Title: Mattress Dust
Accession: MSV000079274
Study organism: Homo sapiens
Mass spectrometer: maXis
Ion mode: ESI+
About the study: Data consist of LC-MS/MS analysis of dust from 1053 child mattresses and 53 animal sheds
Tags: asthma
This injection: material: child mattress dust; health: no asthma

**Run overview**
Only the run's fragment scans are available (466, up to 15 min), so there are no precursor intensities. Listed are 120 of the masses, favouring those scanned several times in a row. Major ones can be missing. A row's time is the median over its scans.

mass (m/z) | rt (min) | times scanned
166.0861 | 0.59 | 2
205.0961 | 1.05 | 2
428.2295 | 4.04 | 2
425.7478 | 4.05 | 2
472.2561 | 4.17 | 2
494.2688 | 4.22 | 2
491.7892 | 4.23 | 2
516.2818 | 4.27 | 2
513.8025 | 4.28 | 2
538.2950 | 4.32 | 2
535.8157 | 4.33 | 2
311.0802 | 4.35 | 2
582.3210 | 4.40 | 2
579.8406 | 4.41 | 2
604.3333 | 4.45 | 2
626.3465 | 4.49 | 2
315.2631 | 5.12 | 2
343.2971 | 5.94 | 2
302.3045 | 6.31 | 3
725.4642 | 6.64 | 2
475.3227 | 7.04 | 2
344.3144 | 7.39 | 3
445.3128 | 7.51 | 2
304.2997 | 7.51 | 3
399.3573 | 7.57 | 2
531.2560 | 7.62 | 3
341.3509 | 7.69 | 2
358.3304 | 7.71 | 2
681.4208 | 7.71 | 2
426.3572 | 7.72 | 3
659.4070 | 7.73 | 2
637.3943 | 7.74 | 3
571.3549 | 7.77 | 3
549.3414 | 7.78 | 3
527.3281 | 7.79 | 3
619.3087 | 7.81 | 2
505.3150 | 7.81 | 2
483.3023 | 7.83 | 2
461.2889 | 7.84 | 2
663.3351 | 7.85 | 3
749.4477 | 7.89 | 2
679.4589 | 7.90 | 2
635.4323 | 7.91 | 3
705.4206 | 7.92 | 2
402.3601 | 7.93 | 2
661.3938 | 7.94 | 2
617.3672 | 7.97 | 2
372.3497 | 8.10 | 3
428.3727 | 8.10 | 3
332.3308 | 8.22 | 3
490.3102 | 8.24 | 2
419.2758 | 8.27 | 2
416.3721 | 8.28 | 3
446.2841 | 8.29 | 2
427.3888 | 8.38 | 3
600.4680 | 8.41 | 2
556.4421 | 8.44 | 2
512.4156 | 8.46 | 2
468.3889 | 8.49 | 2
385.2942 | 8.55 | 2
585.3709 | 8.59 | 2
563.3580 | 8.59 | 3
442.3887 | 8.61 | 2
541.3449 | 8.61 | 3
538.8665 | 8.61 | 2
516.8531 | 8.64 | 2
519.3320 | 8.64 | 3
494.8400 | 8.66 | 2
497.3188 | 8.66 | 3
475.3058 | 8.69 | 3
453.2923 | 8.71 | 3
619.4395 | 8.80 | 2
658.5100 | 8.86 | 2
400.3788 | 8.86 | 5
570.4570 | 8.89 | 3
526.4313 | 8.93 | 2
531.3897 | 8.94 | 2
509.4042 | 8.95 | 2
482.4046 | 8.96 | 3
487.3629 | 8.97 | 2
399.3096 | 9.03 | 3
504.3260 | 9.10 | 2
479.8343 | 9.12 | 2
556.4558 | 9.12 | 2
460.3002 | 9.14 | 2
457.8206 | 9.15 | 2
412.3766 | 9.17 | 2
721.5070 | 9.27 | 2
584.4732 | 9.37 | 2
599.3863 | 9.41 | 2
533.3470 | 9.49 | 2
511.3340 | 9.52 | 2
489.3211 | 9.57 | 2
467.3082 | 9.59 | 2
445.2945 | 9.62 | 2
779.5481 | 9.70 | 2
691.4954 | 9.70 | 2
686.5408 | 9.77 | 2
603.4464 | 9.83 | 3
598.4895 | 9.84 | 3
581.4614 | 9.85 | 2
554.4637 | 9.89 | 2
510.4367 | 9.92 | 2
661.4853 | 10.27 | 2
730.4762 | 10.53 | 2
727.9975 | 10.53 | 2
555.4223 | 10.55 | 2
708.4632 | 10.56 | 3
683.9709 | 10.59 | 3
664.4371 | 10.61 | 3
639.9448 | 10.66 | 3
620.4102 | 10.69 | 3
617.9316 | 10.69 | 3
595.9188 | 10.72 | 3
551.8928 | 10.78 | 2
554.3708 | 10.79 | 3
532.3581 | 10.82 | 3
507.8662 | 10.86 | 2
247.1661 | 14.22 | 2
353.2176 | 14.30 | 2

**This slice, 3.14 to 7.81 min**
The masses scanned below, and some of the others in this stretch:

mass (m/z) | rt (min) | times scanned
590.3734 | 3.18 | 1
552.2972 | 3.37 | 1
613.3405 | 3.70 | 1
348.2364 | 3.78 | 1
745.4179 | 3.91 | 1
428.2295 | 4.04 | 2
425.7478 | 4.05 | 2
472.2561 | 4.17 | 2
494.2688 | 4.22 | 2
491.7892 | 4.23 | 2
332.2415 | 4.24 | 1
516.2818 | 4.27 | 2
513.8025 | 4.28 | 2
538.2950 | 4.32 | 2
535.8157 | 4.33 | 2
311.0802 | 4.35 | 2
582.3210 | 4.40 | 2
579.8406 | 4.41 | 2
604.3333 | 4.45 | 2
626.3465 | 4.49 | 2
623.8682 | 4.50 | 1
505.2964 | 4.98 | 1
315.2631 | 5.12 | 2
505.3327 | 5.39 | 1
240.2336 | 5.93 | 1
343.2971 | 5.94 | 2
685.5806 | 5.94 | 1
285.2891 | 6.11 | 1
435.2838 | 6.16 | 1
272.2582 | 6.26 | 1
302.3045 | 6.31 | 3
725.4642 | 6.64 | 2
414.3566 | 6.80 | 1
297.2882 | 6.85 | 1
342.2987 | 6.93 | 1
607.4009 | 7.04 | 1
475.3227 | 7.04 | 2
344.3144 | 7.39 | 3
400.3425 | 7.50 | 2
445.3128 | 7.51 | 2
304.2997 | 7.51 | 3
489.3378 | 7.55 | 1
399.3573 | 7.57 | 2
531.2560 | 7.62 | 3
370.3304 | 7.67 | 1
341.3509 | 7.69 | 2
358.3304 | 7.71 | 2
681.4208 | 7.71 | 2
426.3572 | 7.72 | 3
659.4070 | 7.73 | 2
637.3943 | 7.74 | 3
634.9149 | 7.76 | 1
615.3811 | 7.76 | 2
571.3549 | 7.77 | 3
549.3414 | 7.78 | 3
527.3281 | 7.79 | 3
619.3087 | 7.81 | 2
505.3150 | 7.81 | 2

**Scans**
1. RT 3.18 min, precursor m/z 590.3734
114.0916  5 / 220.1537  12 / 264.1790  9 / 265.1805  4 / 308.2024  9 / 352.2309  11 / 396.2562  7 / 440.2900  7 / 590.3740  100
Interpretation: Ion formula probably C26H56NO13+. Estimated probability 0.53.
Peaks:
590.3740 = C26H56NO13+ precursor
440.2900 = C20H42NO9+ loss of C6H14O4
396.2562 = C18H38NO8+ loss of C8H18O5
352.2309 = C16H34NO7+
308.2024 = C21H26NO+
264.1790 = C12H26NO5+
220.1537 = C10H22NO4+
114.0916 = C6H12NO+
Candidates for C26H55NO13 [M+H]+, with the chance of each:
6% OCCOCCOCCOCCOCCOCCNCCOCCOCCOCCOCCOCCOCCO
5% NCCOCCOCCOCCOCCOCCOCCOCCOCCOCCOCCOCCOCCO
89% none of these

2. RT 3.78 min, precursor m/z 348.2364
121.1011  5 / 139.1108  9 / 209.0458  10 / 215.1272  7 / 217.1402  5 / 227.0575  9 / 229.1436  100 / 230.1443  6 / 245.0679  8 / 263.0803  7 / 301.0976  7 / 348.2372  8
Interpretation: Formula candidates: C17H34NO6+, score 0.19.

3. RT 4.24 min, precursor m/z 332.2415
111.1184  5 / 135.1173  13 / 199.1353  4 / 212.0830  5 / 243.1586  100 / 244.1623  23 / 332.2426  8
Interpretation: Likely formula C17H34NO5 ([M]+, ion C17H34NO5+). Estimated probability 0.73.
Peaks:
332.2426 = C17H34NO5+ precursor
243.1586 = C13H23O4+ loss of C4H11NO
135.1173 = C10H15+
111.1184 = C8H15+
Candidates for C17H34NO5 [M]+, with the chance of each:
16% C[N+](C)(CCO)CCOC(=O)CCCCCCCCCC(=O)O (in silico)
84% none of these

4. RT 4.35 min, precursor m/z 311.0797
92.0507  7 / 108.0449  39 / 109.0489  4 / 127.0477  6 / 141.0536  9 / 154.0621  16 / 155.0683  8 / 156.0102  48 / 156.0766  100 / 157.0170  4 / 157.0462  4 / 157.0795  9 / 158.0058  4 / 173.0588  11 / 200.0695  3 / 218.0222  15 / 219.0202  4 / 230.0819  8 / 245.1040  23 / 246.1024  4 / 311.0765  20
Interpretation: [M+H]+ of C12H14N4O4S, probably Sulfadimethoxine, COc1cc(NS(=O)(=O)c2ccc(N)cc2)nc(OC)n1. Estimated probability 0.79.
Peaks:
245.1040 = C12H13N4O2+ loss of H2O2S
218.0222 = C6H8N3O4S+ loss of C6H7N
156.0766 = C6H10N3O2+ loss of C6H5NO2S
156.0102 = C6H6NO2S+ loss of C6H9N3O2
154.0621 = C6H8N3O2+ loss of C6H7NO2S
141.0536 = C7H9O3+ loss of C5H6N4OS
108.0449 = C6H6NO+
92.0507 = C6H6N+
Candidates for C12H14N4O4S [M+H]+, with the chance of each:
79% Sulfadimethoxine, COc1cc(NS(=O)(=O)c2ccc(N)cc2)nc(OC)n1
9% sulphamoprine, COc1cc(OC)nc(NS(=O)(=O)c2ccc(N)cc2)n1
5% Sulfadoxine, COc1ncnc(NS(=O)(=O)c2ccc(N)cc2)c1OC
7% none of these

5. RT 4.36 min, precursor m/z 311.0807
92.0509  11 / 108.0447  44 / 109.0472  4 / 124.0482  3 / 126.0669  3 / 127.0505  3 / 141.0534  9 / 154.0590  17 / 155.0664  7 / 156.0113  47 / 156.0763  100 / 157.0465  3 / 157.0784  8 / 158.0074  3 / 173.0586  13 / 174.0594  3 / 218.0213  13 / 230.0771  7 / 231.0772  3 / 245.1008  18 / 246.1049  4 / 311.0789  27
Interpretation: [M+H]+ of C12H14N4O4S, probably Sulfadimethoxine, COc1cc(NS(=O)(=O)c2ccc(N)cc2)nc(OC)n1. Estimated probability 0.78.
Peaks:
311.0789 = C12H15N4O4S+ precursor
245.1008 = C12H13N4O2+ loss of H2O2S
156.0763 = C6H10N3O2+ loss of C6H5NO2S
156.0113 = C6H6NO2S+ loss of C6H9N3O2
141.0534 = C7H9O3+ loss of C5H6N4OS
108.0447 = C6H6NO+
Candidates for C12H14N4O4S [M+H]+, with the chance of each:
78% Sulfadimethoxine, COc1cc(NS(=O)(=O)c2ccc(N)cc2)nc(OC)n1
9% sulphamoprine, COc1cc(OC)nc(NS(=O)(=O)c2ccc(N)cc2)n1
5% Sulfadoxine, COc1ncnc(NS(=O)(=O)c2ccc(N)cc2)c1OC
8% none of these

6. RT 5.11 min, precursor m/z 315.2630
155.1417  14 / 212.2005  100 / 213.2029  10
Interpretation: Tentatively 2-[3-(decanoylamino)propyl-dimethylazaniumyl]acetate, CCCCCCCCCC(=O)NCCC[N+](C)(C)CC(=O)[O-] (C17H34N2O3, [M+H]+). Estimated probability 0.54.
Peaks:
212.2005 = C13H26NO+ loss of C4H9NO2
155.1417 = C10H19O+ loss of C7H16N2O2
Candidates for C17H34N2O3 [M+H]+, with the chance of each:
54% 2-[3-(decanoylamino)propyl-dimethylazaniumyl]acetate, CCCCCCCCCC(=O)NCCC[N+](C)(C)CC(=O)[O-]
46% none of these

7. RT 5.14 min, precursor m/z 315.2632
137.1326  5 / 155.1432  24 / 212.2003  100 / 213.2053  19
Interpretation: Tentatively 2-[3-(decanoylamino)propyl-dimethylazaniumyl]acetate, CCCCCCCCCC(=O)NCCC[N+](C)(C)CC(=O)[O-] (C17H34N2O3, [M+H]+). Estimated probability 0.54.
Peaks:
212.2003 = C13H26NO+ loss of C4H9NO2
155.1432 = C10H19O+ loss of C7H16N2O2
137.1326 = C10H17+ loss of C7H18N2O3
Candidates for C17H34N2O3 [M+H]+, with the chance of each:
54% 2-[3-(decanoylamino)propyl-dimethylazaniumyl]acetate, CCCCCCCCCC(=O)NCCC[N+](C)(C)CC(=O)[O-]
46% none of these

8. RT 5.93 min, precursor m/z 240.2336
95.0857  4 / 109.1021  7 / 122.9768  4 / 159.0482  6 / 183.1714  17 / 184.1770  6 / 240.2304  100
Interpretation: Ion formula probably C15H30NO+. A better scan would help confirm this.

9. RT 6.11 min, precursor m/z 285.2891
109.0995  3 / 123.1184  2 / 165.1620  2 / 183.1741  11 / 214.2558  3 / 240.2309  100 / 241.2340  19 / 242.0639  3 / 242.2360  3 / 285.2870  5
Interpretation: Likely N-[3-(Dimethylamino)propyl]dodecanamide, CCCCCCCCCCCC(=O)NCCCN(C)C or a close isomer (C17H36N2O, [M+H]+). Estimated probability 0.89. Likely class: Fatty Acyls.
Peaks:
285.2870 = C17H37N2O+ precursor
240.2309 = C15H30NO+ loss of C2H7N
183.1741 = C12H23O+ loss of C5H14N2

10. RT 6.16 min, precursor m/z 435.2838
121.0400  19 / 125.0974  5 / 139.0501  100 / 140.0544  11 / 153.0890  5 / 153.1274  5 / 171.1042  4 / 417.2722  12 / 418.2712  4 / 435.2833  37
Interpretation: Likely formula C24H38N2O5 ([M+H]+, ion C24H39N2O5+). Estimated probability 0.83.
Peaks:
435.2833 = C24H39N2O5+ precursor
417.2722 = C24H37N2O4+ loss of H2O
153.1274 = C10H17O+
153.0890 = C9H13O2+
139.0501 = C6H7N2O2+
125.0974 = C8H13O+
121.0400 = C6H5N2O+
Candidates for C24H38N2O5 [M+H]+, with the chance of each:
11% O=C(O)CCCCCCCCCCCCCCCCC(=O)Nc1ncccc1C(=O)O (in silico)
89% none of these

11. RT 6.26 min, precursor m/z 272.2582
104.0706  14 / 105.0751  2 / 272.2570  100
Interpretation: Composition C16H34NO2+; not identified further. Estimated probability 1.00.
Peaks:
272.2570 = C16H34NO2+ precursor
104.0706 = C4H10NO2+ loss of C12H24

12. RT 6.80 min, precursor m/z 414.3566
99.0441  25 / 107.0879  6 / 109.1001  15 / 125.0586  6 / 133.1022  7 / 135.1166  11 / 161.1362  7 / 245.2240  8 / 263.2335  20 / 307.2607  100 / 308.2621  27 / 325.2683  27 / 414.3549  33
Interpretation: Formula candidates: C24H48NO4+, score 0.17.

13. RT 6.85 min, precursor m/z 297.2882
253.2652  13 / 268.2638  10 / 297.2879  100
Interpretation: Composition C18H37N2O+; not identified further. Estimated probability 0.92.
Peaks:
297.2879 = C18H37N2O+ precursor
268.2638 = C17H34NO+ loss of CH3N
253.2652 = C16H33N2+ loss of C2H4O

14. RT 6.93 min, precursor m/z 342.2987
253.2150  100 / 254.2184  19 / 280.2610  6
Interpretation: Ion formula probably C20H40NO3+. Estimated probability 0.52.
Peaks:
280.2610 = C18H34NO+ loss of C2H6O2
253.2150 = C16H29O2+ loss of C4H11NO
Candidates for C20H39NO3 [M+H]+, with the chance of each:
10% CCC(O)CN1C(C)(C)CC(C(=O)OC)CC1(C)CCCC(C)C
90% none of these

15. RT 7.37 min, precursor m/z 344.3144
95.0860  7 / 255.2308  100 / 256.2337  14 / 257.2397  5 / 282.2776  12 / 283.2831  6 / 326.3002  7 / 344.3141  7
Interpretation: Likely formula C20H42NO3 ([M]+, ion C20H42NO3+). Estimated probability 0.72.
Peaks:
344.3141 = C20H42NO3+ precursor
282.2776 = C18H36NO+ loss of C2H6O2
255.2308 = C16H31O2+ loss of C4H11NO
95.0860 = C7H11+
Candidates for C20H42NO3 [M]+, with the chance of each:
13% CCCCCCCCCCCCCC(=O)OCC[N+](C)(C)CCO (in silico)
87% none of these

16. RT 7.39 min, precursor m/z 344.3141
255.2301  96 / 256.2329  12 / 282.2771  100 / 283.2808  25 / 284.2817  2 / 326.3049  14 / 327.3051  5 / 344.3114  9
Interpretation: Ion formula probably C20H42NO3+. Estimated probability 0.74.
Peaks:
326.3049 = C20H40NO2+ loss of H2O
282.2771 = C18H36NO+ loss of C2H6O2
255.2301 = C16H31O2+ loss of C4H11NO

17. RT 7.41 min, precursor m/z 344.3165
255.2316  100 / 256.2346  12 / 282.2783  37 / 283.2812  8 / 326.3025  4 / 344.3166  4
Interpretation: Ion formula probably C20H42NO3+. Estimated probability 0.74.
Peaks:
344.3166 = C20H42NO3+ precursor
282.2783 = C18H36NO+ loss of C2H6O2
255.2316 = C16H31O2+ loss of C4H11NO

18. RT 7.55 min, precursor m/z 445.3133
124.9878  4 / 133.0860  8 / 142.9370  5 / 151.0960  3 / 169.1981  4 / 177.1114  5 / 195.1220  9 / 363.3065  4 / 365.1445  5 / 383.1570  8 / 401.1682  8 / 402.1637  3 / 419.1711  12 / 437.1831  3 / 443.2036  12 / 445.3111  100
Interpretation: Ion formula probably C22H46NaO7+.

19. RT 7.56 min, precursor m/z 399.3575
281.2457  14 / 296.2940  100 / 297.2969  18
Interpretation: Likely pendecamaine, CCCCCCCCCCCCCCCC(=O)NCCC[N+](C)(C)CC(=O)[O-] or a close isomer (C23H46N2O3, [M+H]+). Estimated probability 0.80. Likely class: Carboxylic acids and derivatives.
Peaks:
296.2940 = C19H38NO+ loss of C4H9NO2
281.2457 = C18H33O2+ loss of C5H14N2O

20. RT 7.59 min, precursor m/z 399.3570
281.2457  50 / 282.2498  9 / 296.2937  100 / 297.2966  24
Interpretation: Likely pendecamaine, CCCCCCCCCCCCCCCC(=O)NCCC[N+](C)(C)CC(=O)[O-] or a close isomer (C23H46N2O3, [M+H]+). Estimated probability 0.78. Likely class: Carboxylic acids and derivatives.
Peaks:
296.2937 = C19H38NO+ loss of C4H9NO2
281.2457 = C18H33O2+ loss of C5H14N2O

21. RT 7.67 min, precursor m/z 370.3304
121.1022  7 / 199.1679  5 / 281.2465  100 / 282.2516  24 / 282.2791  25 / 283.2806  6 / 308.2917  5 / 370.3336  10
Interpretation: Likely formula C22H44NO3 ([M]+, ion C22H44NO3+). Estimated probability 0.81.
Peaks:
370.3336 = C22H44NO3+ precursor
308.2917 = C20H38NO+ loss of C2H6O2
282.2791 = C18H36NO+ loss of C4H8O2
281.2465 = C18H33O2+ loss of C4H11NO
199.1679 = C12H23O2+ loss of C10H21NO
121.1022 = C9H13+
Candidates for C22H44NO3 [M]+, with the chance of each:
19% CCCCCCC=CCCCCCCCC(=O)OCC[N+](C)(C)CCO (in silico)
81% none of these

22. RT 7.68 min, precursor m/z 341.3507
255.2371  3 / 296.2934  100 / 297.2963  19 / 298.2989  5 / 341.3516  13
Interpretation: Likely N-[3-(dimethylamino)propyl]hexadecanamide, CCCCCCCCCCCCCCCC(=O)NCCCN(C)C or a close isomer (C21H44N2O, [M+H]+). Estimated probability 0.74.
Peaks:
341.3516 = C21H45N2O+ precursor
296.2934 = C19H38NO+ loss of C2H7N

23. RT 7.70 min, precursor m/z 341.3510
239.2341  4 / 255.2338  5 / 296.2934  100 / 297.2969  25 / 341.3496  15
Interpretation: Likely N-[3-(dimethylamino)propyl]hexadecanamide, CCCCCCCCCCCCCCCC(=O)NCCCN(C)C or a close isomer (C21H44N2O, [M+H]+). Estimated probability 0.74. Likely class: Fatty Acyls.
Peaks:
341.3496 = C21H45N2O+ precursor
296.2934 = C19H38NO+ loss of C2H7N

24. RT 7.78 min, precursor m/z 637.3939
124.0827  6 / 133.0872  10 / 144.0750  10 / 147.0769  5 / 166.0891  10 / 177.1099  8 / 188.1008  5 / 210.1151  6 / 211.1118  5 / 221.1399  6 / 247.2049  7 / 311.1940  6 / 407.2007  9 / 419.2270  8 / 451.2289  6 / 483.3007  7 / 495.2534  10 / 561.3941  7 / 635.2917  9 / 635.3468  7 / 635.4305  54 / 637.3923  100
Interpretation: Ion formula probably C30H62KO11+. Another ion of the same compound would help confirm this.

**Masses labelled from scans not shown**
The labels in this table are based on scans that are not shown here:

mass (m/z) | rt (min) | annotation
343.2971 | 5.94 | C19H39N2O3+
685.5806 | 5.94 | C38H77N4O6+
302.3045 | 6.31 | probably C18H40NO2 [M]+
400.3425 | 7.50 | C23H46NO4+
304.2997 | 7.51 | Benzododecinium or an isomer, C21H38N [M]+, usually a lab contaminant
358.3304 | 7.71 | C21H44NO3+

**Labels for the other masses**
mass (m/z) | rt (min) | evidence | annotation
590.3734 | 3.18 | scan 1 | tentatively C26H56NO13+
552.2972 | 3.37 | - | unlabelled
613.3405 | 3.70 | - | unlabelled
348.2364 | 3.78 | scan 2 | unlabelled
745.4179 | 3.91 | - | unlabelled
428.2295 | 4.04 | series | likely an ethoxylated polymer, one of a series 44.026 Da apart in neutral mass
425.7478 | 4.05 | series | likely an ethoxylated polymer, one of a series 44.026 Da apart in neutral mass
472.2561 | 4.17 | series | likely an ethoxylated polymer, one of a series 44.026 Da apart in neutral mass
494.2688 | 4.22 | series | likely an ethoxylated polymer, one of a series 44.026 Da apart in neutral mass
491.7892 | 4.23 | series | likely an ethoxylated polymer, one of a series 44.026 Da apart in neutral mass
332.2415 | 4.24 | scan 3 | probably C17H34NO5 [M]+
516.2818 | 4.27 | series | likely an ethoxylated polymer, one of a series 44.026 Da apart in neutral mass
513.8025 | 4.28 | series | likely an ethoxylated polymer, one of a series 44.026 Da apart in neutral mass
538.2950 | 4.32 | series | likely an ethoxylated polymer, one of a series 44.026 Da apart in neutral mass
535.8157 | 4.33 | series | likely an ethoxylated polymer, one of a series 44.026 Da apart in neutral mass
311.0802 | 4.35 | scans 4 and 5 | likely Sulfadimethoxine, C12H14N4O4S [M+H]+, often an added standard
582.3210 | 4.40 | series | likely an ethoxylated polymer, one of a series 44.026 Da apart in neutral mass
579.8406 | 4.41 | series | likely an ethoxylated polymer, one of a series 44.026 Da apart in neutral mass
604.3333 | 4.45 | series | likely an ethoxylated polymer, one of a series 44.026 Da apart in neutral mass
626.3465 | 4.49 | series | likely an ethoxylated polymer, one of a series 44.026 Da apart in neutral mass
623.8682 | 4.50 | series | likely an ethoxylated polymer, one of a series 44.026 Da apart in neutral mass
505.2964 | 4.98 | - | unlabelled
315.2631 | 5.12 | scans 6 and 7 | tentatively 2-[3-(decanoylamino)propyl-dimethylazaniumyl]acetate, C17H34N2O3 [M+H]+, usually a lab contaminant
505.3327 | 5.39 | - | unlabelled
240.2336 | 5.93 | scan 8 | tentatively C15H30NO+
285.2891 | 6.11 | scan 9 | likely N-[3-(Dimethylamino)propyl]dodecanamide or an isomer, C17H36N2O [M+H]+, usually a lab contaminant
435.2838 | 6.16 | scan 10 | probably C24H38N2O5 [M+H]+
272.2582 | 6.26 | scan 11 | C16H34NO2+
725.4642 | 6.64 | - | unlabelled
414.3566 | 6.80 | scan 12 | unlabelled
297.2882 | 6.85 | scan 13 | C18H37N2O+
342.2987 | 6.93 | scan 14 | tentatively C20H40NO3+
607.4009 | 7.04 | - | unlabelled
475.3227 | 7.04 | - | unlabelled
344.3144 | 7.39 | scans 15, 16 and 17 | probably C20H42NO3 [M]+
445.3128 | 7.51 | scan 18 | tentatively C22H46NaO7+
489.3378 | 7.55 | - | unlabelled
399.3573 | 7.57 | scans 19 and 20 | likely pendecamaine or an isomer, C23H46N2O3 [M+H]+, usually a lab contaminant
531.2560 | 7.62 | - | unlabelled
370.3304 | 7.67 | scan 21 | probably C22H44NO3 [M]+
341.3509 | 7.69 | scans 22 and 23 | likely N-[3-(dimethylamino)propyl]hexadecanamide or an isomer, C21H44N2O [M+H]+, usually a lab contaminant
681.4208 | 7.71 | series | likely an ethoxylated polymer, one of a series 44.026 Da apart in neutral mass
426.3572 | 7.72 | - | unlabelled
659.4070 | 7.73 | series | likely an ethoxylated polymer, one of a series 44.026 Da apart in neutral mass
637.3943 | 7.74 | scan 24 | tentatively C30H62KO11+, in a PEG-type series, so probably a contaminant
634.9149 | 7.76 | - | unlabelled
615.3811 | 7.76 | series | likely an ethoxylated polymer, one of a series 44.026 Da apart in neutral mass
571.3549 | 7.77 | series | likely an ethoxylated polymer, one of a series 44.026 Da apart in neutral mass
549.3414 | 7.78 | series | likely an ethoxylated polymer, one of a series 44.026 Da apart in neutral mass
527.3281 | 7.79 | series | likely an ethoxylated polymer, one of a series 44.026 Da apart in neutral mass
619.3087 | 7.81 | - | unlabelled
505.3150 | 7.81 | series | likely an ethoxylated polymer, one of a series 44.026 Da apart in neutral mass